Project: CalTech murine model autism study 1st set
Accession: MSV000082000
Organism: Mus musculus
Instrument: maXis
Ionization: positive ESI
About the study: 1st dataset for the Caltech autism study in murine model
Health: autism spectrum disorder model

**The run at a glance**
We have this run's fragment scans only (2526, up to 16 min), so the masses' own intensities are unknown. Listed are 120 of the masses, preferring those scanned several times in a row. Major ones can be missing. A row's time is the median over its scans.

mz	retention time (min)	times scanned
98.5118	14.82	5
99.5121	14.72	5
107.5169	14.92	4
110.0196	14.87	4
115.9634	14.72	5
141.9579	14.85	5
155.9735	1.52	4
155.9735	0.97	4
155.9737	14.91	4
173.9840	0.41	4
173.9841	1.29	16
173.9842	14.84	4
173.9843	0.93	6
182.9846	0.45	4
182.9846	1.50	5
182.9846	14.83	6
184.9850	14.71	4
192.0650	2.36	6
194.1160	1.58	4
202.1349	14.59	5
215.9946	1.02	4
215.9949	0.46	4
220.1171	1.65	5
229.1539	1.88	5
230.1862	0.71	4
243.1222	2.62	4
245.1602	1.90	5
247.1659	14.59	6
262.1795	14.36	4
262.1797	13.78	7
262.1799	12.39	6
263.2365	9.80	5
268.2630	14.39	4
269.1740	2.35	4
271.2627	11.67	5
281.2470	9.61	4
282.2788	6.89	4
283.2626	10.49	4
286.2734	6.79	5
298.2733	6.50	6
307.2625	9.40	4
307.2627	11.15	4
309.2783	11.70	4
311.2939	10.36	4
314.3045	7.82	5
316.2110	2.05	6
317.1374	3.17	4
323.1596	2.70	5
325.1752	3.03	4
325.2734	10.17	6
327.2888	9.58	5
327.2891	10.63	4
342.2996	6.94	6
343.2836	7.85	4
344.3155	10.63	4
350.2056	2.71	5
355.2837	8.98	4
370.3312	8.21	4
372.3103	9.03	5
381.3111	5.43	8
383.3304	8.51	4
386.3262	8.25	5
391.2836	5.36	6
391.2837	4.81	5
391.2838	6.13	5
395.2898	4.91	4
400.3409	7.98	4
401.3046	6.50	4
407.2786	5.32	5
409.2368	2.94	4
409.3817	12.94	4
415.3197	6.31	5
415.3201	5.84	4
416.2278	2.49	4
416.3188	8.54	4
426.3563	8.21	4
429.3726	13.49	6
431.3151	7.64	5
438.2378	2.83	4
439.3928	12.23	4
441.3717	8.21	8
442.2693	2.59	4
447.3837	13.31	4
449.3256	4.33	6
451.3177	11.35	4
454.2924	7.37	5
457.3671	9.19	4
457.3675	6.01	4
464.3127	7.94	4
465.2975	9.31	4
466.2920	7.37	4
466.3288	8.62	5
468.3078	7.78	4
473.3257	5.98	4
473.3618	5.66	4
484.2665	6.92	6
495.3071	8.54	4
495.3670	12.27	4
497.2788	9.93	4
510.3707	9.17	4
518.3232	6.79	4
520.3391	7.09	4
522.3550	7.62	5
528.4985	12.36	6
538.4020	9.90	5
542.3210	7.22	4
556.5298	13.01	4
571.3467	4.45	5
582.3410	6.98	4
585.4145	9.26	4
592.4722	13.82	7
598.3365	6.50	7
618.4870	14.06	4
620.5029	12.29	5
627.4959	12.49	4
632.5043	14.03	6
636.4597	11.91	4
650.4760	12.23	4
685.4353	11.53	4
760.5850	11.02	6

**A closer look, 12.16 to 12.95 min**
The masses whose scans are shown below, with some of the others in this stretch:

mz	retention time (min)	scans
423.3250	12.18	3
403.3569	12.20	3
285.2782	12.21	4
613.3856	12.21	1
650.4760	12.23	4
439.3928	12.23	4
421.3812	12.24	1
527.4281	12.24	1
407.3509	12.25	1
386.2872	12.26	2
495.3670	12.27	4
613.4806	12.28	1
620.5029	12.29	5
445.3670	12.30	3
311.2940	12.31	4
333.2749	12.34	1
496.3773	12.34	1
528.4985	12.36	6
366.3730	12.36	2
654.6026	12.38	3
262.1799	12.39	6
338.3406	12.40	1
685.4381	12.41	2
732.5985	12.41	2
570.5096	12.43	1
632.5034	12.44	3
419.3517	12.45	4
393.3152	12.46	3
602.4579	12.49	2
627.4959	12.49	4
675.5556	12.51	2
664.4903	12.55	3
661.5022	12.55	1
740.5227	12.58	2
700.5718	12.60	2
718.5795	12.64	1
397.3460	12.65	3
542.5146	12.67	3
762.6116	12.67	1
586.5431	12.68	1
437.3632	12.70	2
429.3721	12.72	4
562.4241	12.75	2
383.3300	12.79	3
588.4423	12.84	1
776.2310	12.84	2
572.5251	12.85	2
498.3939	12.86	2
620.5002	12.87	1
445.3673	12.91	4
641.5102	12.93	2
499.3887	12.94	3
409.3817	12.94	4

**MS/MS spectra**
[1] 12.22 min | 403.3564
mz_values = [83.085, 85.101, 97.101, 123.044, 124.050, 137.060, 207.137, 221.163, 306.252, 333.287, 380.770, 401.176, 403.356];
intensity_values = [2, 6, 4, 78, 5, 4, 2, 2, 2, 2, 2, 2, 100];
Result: Tentative composition C27H47O2+.
Candidates for C27H46O2 [M+H]+, with the chance of each: CCCCCCCCCCCCCCCCCCCCCC1=CC(=O)C=CC1=O (in silico), p=14%; 2-henicos-1-enylbenzene-1,3-diol, CCCCCCCCCCCCCCCCCCCC=Cc1c(O)cccc1O, p=6%; not listed, p=80%
Peak assignments: 85.101 C6H13+; 97.101 C7H13+; 123.044 C7H7O2+; 137.060 C8H9O2+; 403.356 C27H47O2+ precursor

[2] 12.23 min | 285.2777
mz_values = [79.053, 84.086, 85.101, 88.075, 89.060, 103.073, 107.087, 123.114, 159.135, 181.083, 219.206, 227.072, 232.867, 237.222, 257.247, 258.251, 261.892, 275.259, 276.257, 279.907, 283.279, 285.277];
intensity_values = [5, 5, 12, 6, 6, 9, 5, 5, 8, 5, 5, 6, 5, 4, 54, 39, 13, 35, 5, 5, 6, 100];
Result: Tentatively ethyl hexadecanoate, CCCCCCCCCCCCCCCC(=O)OCC or a related isomer (C18H36O2, [M+H]+).

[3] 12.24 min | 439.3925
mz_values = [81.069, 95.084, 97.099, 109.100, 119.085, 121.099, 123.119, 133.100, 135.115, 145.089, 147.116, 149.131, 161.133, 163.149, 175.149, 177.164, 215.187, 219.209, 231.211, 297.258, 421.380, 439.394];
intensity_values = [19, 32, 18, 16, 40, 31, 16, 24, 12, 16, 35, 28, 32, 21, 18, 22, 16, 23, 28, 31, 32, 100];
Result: Tentative composition C31H51O+.

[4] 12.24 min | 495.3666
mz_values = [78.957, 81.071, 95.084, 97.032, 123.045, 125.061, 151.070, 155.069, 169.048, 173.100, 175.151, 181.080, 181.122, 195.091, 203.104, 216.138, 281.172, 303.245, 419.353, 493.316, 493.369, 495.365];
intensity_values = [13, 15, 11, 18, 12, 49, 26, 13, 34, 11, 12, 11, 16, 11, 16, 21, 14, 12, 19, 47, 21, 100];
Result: Small ions: 123.045 C7H7O2+.

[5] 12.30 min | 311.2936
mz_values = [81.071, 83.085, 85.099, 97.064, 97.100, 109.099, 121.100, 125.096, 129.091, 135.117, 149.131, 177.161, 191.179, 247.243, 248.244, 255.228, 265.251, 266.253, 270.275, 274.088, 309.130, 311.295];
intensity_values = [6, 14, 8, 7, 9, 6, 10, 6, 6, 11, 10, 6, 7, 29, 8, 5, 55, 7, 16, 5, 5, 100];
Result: Probably FA 18:1 ethyl ester, C20H38O2, as [M+H]+. This scan alone may not settle the call.
Peak assignments: 81.071 C6H9+; 83.085 C6H11+; 97.064 C6H9O+; 97.100 C7H13+; 121.100 C9H13+; 125.096 C8H13O+ loss of C12H26O; 129.091 C7H13O2+ loss of C13H26; 135.117 C10H15+; 265.251 C18H33O+ loss of C2H6O; 311.295 C20H39O2+ precursor

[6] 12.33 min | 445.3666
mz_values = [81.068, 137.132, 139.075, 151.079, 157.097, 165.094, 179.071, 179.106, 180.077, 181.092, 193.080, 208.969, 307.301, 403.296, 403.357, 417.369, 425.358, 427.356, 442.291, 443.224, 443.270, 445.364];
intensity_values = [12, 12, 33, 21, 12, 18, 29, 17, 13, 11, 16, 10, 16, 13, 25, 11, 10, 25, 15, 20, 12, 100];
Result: Tentative composition C29H49O3+.

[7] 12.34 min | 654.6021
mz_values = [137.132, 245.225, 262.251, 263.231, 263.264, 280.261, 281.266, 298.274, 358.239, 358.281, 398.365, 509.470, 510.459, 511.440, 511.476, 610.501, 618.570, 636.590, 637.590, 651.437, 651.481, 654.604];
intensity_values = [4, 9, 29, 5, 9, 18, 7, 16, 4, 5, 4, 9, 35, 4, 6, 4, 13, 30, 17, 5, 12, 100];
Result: The ion is C40H80NO5+.

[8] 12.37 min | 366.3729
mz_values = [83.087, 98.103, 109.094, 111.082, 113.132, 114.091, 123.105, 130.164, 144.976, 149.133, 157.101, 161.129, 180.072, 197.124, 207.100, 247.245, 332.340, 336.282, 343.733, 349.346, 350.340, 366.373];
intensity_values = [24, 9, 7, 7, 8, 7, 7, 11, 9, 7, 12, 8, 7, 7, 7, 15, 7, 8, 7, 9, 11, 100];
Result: Tentative composition C24H48NO+. This scan alone may not settle the call.

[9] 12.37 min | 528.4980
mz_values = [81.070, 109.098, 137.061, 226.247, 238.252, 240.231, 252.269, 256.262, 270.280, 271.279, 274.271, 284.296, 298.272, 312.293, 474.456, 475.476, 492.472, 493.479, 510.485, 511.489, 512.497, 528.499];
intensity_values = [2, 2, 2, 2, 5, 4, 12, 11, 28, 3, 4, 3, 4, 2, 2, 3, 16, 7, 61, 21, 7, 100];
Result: Tentatively the lipid Cer 32:0;O3 (C32H65NO4, [M+H]+). This scan alone may not settle the call.
Peak assignments: 238.252 C16H32N+; 240.231 C15H30NO+; 252.269 C17H34N+; 256.262 C16H34NO+; 270.280 C17H36NO+; 298.272 C18H36NO2+; 510.485 C32H64NO3+ loss of H2O; 528.499 C32H66NO4+ precursor

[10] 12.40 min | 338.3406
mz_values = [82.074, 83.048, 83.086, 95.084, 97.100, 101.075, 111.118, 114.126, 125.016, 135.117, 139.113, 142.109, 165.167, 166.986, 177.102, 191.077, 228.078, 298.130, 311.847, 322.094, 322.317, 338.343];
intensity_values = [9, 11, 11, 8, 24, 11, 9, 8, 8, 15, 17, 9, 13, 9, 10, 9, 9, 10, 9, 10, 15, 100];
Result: Tentative composition C22H44NO+.

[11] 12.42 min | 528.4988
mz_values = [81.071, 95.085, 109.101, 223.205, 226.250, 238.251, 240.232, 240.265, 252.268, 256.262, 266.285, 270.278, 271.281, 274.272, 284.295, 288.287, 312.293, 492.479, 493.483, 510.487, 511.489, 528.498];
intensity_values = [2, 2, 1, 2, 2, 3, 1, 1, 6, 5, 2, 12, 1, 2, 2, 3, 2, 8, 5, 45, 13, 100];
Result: Likely formula C32H65NO4 ([M+H]+, ion C32H66NO4+). Class: Sphingolipids.
Peak assignments: 223.205 C15H27O+; 238.251 C16H32N+; 252.268 C17H34N+; 256.262 C16H34NO+; 266.285 C18H36N+; 270.278 C17H36NO+; 284.295 C18H38NO+; 492.479 C32H62NO2+ loss of 2 H2O; 510.487 C32H64NO3+ loss of H2O; 528.498 C32H66NO4+ precursor

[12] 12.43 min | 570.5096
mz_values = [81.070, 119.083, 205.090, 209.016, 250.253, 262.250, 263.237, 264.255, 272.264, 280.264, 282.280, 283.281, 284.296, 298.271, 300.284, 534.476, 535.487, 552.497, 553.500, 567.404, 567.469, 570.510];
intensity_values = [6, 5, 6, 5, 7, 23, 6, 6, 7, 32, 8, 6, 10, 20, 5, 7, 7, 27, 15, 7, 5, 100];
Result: The ion is C34H68NO5+.

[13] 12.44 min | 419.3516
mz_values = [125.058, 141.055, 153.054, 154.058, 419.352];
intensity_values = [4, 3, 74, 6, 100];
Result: Likely formula C27H46O3 ([M+H]+, ion C27H47O3+).
Candidates for C27H46O3 [M+H]+, with the chance of each: CCCCCCCCCCCCCCCCCCCCC1=CC(=O)C=C(OC)C1=O (in silico), p=8%; COc1c(O)cc(O)cc1CCC(C)CCCC(C)CCCC(C)CCC=C(C)C, p=4%; not listed, p=88%
Peak assignments: 141.055 C7H9O3+; 153.054 C8H9O3+; 419.352 C27H47O3+ precursor

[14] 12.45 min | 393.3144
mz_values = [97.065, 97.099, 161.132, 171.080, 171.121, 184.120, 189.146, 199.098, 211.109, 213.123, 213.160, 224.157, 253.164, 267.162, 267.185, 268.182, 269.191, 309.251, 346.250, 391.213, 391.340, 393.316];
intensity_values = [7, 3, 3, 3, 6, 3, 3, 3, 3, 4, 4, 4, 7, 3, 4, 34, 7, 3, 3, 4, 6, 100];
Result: Tentative composition C28H41O+.
Candidates for C28H40O [M+H]+, with the chance of each: Ergosta-4,6,8(14),22-tetraen-3-one, CC(C)C(C)C=CC(C)C1CCC2=C3C=CC4=CC(=O)CCC4(C)C3CCC21C, p=47%; CC(C)C(C)CCC(C)C1CCC2C3=C(CCC21C)C1(C)C=CC(=O)C=C1C=C3, p=5%; not listed, p=48%
Peak assignments: 97.065 C6H9O+; 161.132 C12H17+; 171.080 C12H11O+; 268.182 C19H24O+•; 269.191 C19H25O+ loss of C9H16; 393.316 C28H41O+ precursor

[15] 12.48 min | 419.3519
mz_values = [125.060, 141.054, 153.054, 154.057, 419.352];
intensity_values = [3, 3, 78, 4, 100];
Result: Likely formula C27H46O3 ([M+H]+, ion C27H47O3+).
Candidates for C27H46O3 [M+H]+, with the chance of each: CCCCCCCCCCCCCCCCCCCCC1=CC(=O)C=C(OC)C1=O (in silico), p=8%; COc1c(O)cc(O)cc1CCC(C)CCCC(C)CCCC(C)CCC=C(C)C, p=4%; not listed, p=88%
Peak assignments: 153.054 C8H9O3+; 419.352 C27H47O3+ precursor

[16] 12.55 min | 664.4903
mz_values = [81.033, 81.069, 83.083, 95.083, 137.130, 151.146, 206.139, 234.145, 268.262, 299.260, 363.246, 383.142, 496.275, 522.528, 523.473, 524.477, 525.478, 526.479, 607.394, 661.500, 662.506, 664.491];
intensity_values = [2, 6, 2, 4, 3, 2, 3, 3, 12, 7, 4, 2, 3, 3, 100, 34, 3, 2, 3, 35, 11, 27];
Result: Fragments are those of a phosphatidylethanolamine. Mass fits PE 30:0, C35H70NO8P, as [M+H]+.
Peak assignments: 81.069 C6H9+; 268.262 C17H34NO+; 523.473 C33H63O4+ loss of C2H8NO4P; 664.491 C35H71NO8P+ precursor

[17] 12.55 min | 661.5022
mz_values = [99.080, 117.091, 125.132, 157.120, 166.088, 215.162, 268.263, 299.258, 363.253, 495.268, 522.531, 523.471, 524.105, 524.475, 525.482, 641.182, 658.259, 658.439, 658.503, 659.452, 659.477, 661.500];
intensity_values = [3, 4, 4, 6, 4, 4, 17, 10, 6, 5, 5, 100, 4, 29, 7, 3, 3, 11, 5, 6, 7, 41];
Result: Tentative composition C40H69O7+.
Peak assignments: 117.091 C6H13O2+; 125.132 C9H17+; 299.258 C18H35O3+; 363.253 C22H35O4+; 523.471 C33H63O4+ loss of C7H6O3; 661.500 C40H69O7+ precursor

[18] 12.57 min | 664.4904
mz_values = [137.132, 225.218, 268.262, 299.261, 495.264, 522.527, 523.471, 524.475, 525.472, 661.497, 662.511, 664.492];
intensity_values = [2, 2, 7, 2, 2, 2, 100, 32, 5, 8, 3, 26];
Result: [M+H]+ of PE 30:0, C35H70NO8P (rule-based lipid annotation).
Peak assignments: 268.262 C17H34NO+; 523.471 C33H63O4+ loss of C2H8NO4P; 664.492 C35H71NO8P+ precursor

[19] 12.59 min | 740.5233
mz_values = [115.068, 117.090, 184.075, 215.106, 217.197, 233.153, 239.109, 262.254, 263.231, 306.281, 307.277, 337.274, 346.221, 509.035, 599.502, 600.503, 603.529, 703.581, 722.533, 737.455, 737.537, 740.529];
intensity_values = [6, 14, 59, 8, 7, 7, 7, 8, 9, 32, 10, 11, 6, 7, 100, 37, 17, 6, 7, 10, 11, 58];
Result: Precursor ion composition C41H75NO8P+; no structure assigned.
Peak assignments: 117.090 C6H13O2+; 215.106 C14H15O2+; 233.153 C15H21O2+; 337.274 C21H37O3+; 599.502 C39H67O4+ loss of C2H8NO4P; 740.529 C41H75NO8P+ precursor

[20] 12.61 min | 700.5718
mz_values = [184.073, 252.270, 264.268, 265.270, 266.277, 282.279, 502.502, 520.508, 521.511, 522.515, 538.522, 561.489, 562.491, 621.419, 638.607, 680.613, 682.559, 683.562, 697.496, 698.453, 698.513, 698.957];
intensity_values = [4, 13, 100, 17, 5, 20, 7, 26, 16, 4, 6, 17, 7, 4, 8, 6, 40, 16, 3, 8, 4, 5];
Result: Level 3: HexCer 18:1;O2/16:0 | C40H77NO8 | [M+H]+.
Peak assignments: 264.268 C18H34N+; 282.279 C18H36NO+; 520.508 C34H66NO2+ loss of C6H12O6; 682.559 C40H76NO7+ loss of H2O

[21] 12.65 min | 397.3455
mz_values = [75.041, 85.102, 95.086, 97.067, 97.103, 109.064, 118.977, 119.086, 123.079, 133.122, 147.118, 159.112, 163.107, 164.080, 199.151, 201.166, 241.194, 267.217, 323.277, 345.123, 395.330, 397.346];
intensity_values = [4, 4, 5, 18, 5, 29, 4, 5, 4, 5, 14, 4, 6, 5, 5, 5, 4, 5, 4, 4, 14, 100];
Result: Tentative composition C28H45O+.

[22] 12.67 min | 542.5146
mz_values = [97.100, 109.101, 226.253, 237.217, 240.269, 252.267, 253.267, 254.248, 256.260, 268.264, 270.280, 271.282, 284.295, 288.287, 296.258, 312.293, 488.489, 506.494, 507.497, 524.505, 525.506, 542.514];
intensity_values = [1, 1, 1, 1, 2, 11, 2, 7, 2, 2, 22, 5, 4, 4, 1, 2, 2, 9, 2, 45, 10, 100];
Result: Likely formula C33H67NO4 ([M+H]+, ion C33H68NO4+). Class: Sphingolipids.
Peak assignments: 240.269 C16H34N+; 252.267 C17H34N+; 254.248 C16H32NO+; 268.264 C17H34NO+; 270.280 C17H36NO+; 284.295 C18H38NO+; 506.494 C33H64NO2+ loss of 2 H2O; 524.505 C33H66NO3+ loss of H2O; 542.514 C33H68NO4+ precursor

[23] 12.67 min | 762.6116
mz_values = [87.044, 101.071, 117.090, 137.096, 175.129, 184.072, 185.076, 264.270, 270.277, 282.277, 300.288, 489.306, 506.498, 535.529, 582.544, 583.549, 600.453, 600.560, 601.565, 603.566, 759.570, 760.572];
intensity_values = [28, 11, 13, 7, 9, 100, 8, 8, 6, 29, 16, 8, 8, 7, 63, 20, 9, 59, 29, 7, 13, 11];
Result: Neutral losses: C6H10O5 to 600.560. Small ions: 137.096 C9H13O+, 101.071 C4H9N2O+, 87.044 C4H7O2+.

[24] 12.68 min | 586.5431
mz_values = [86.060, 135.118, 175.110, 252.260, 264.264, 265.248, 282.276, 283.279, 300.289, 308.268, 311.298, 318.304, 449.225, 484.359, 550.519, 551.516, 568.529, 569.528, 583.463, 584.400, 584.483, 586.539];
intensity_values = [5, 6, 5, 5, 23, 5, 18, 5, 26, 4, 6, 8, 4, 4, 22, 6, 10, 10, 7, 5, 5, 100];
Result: Small ions: 86.060 C4H8NO+.

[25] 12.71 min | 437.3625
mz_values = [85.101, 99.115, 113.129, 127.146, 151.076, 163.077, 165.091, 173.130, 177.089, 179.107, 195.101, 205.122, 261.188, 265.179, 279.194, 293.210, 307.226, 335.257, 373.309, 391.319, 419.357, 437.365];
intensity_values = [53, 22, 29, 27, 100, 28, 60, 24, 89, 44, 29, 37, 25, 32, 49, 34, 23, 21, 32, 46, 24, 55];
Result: Small ions: 151.076 C9H11O2+, 85.101 C6H13+.

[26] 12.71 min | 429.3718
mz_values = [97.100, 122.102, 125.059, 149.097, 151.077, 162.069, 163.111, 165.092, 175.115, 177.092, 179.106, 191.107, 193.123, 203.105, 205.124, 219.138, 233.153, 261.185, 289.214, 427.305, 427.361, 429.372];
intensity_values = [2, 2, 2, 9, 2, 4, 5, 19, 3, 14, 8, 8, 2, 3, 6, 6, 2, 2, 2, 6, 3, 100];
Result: The ion is C29H49O2+. This scan alone may not settle the call.

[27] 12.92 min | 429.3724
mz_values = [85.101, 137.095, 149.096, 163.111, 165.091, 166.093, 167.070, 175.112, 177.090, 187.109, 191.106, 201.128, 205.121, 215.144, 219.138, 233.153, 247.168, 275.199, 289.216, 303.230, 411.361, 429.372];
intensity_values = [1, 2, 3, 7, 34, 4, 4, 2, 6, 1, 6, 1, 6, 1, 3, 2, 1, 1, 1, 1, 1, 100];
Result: The ion is C29H49O2+. Class: Prenol lipids.
Peak assignments: 137.095 C9H13O+; 149.096 C10H13O+; 163.111 C11H15O+; 165.091 C10H13O2+; 175.112 C12H15O+; 177.090 C11H13O2+; 191.106 C12H15O2+; 201.128 C14H17O+; 205.121 C13H17O2+; 219.138 C14H19O2+; 233.153 C15H21O2+ loss of C14H28; 247.168 C16H23O2+ loss of C13H26; 275.199 C18H27O2+ loss of C11H22; 289.216 C19H29O2+ loss of C10H20; 429.372 C29H49O2+ precursor

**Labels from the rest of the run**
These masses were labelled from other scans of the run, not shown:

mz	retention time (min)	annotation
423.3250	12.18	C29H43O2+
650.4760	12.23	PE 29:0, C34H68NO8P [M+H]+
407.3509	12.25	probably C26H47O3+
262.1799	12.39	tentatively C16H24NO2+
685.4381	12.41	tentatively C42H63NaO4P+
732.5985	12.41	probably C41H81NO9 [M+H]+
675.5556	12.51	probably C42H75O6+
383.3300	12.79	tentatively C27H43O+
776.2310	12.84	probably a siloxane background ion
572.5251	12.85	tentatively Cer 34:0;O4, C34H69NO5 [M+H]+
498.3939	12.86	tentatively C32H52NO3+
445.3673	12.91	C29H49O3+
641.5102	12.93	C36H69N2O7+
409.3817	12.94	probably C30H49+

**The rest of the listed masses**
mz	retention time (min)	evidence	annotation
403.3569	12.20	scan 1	tentatively C27H47O2+
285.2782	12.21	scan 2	tentatively ethyl hexadecanoate or an isomer, C18H36O2 [M+H]+
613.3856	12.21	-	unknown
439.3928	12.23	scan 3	tentatively C31H51O+
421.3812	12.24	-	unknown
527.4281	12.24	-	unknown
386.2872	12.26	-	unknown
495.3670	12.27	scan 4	unknown
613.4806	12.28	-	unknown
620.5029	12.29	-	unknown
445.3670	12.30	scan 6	tentatively C29H49O3+
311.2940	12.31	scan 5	likely FA 18:1 ethyl ester, C20H38O2 [M+H]+
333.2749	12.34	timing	probably [M+Na]+ of the molecule that gives 311.2940 (likely FA 18:1 ethyl ester)
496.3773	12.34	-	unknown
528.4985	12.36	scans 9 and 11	tentatively Cer 32:0;O3, C32H65NO4 [M+H]+
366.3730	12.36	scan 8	tentatively C24H48NO+
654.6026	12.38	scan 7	probably C40H80NO5+
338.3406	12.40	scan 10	tentatively C22H44NO+
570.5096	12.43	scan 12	probably C34H68NO5+
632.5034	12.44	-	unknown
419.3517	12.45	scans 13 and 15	probably C27H46O3 [M+H]+
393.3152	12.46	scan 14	tentatively C28H41O+
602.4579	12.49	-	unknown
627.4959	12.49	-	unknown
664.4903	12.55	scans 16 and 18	PE 30:0, C35H70NO8P [M+H]+
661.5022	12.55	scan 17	tentatively C40H69O7+
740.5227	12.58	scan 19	C41H75NO8P+
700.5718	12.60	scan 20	HexCer 18:1;O2/16:0, C40H77NO8 [M+H]+
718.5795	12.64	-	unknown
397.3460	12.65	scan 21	tentatively C28H45O+
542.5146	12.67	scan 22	probably C33H67NO4 [M+H]+
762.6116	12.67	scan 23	unknown
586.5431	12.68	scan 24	unknown
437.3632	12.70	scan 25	unknown
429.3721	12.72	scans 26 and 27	probably C29H49O2+
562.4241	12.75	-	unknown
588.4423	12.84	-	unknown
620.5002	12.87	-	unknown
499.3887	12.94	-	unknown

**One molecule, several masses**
- At 12.31 min, 2 masses probably come from one molecule, likely FA 18:1 ethyl ester (C20H38O2): 311.2940 [M+H]+ and 333.2749 [M+Na]+.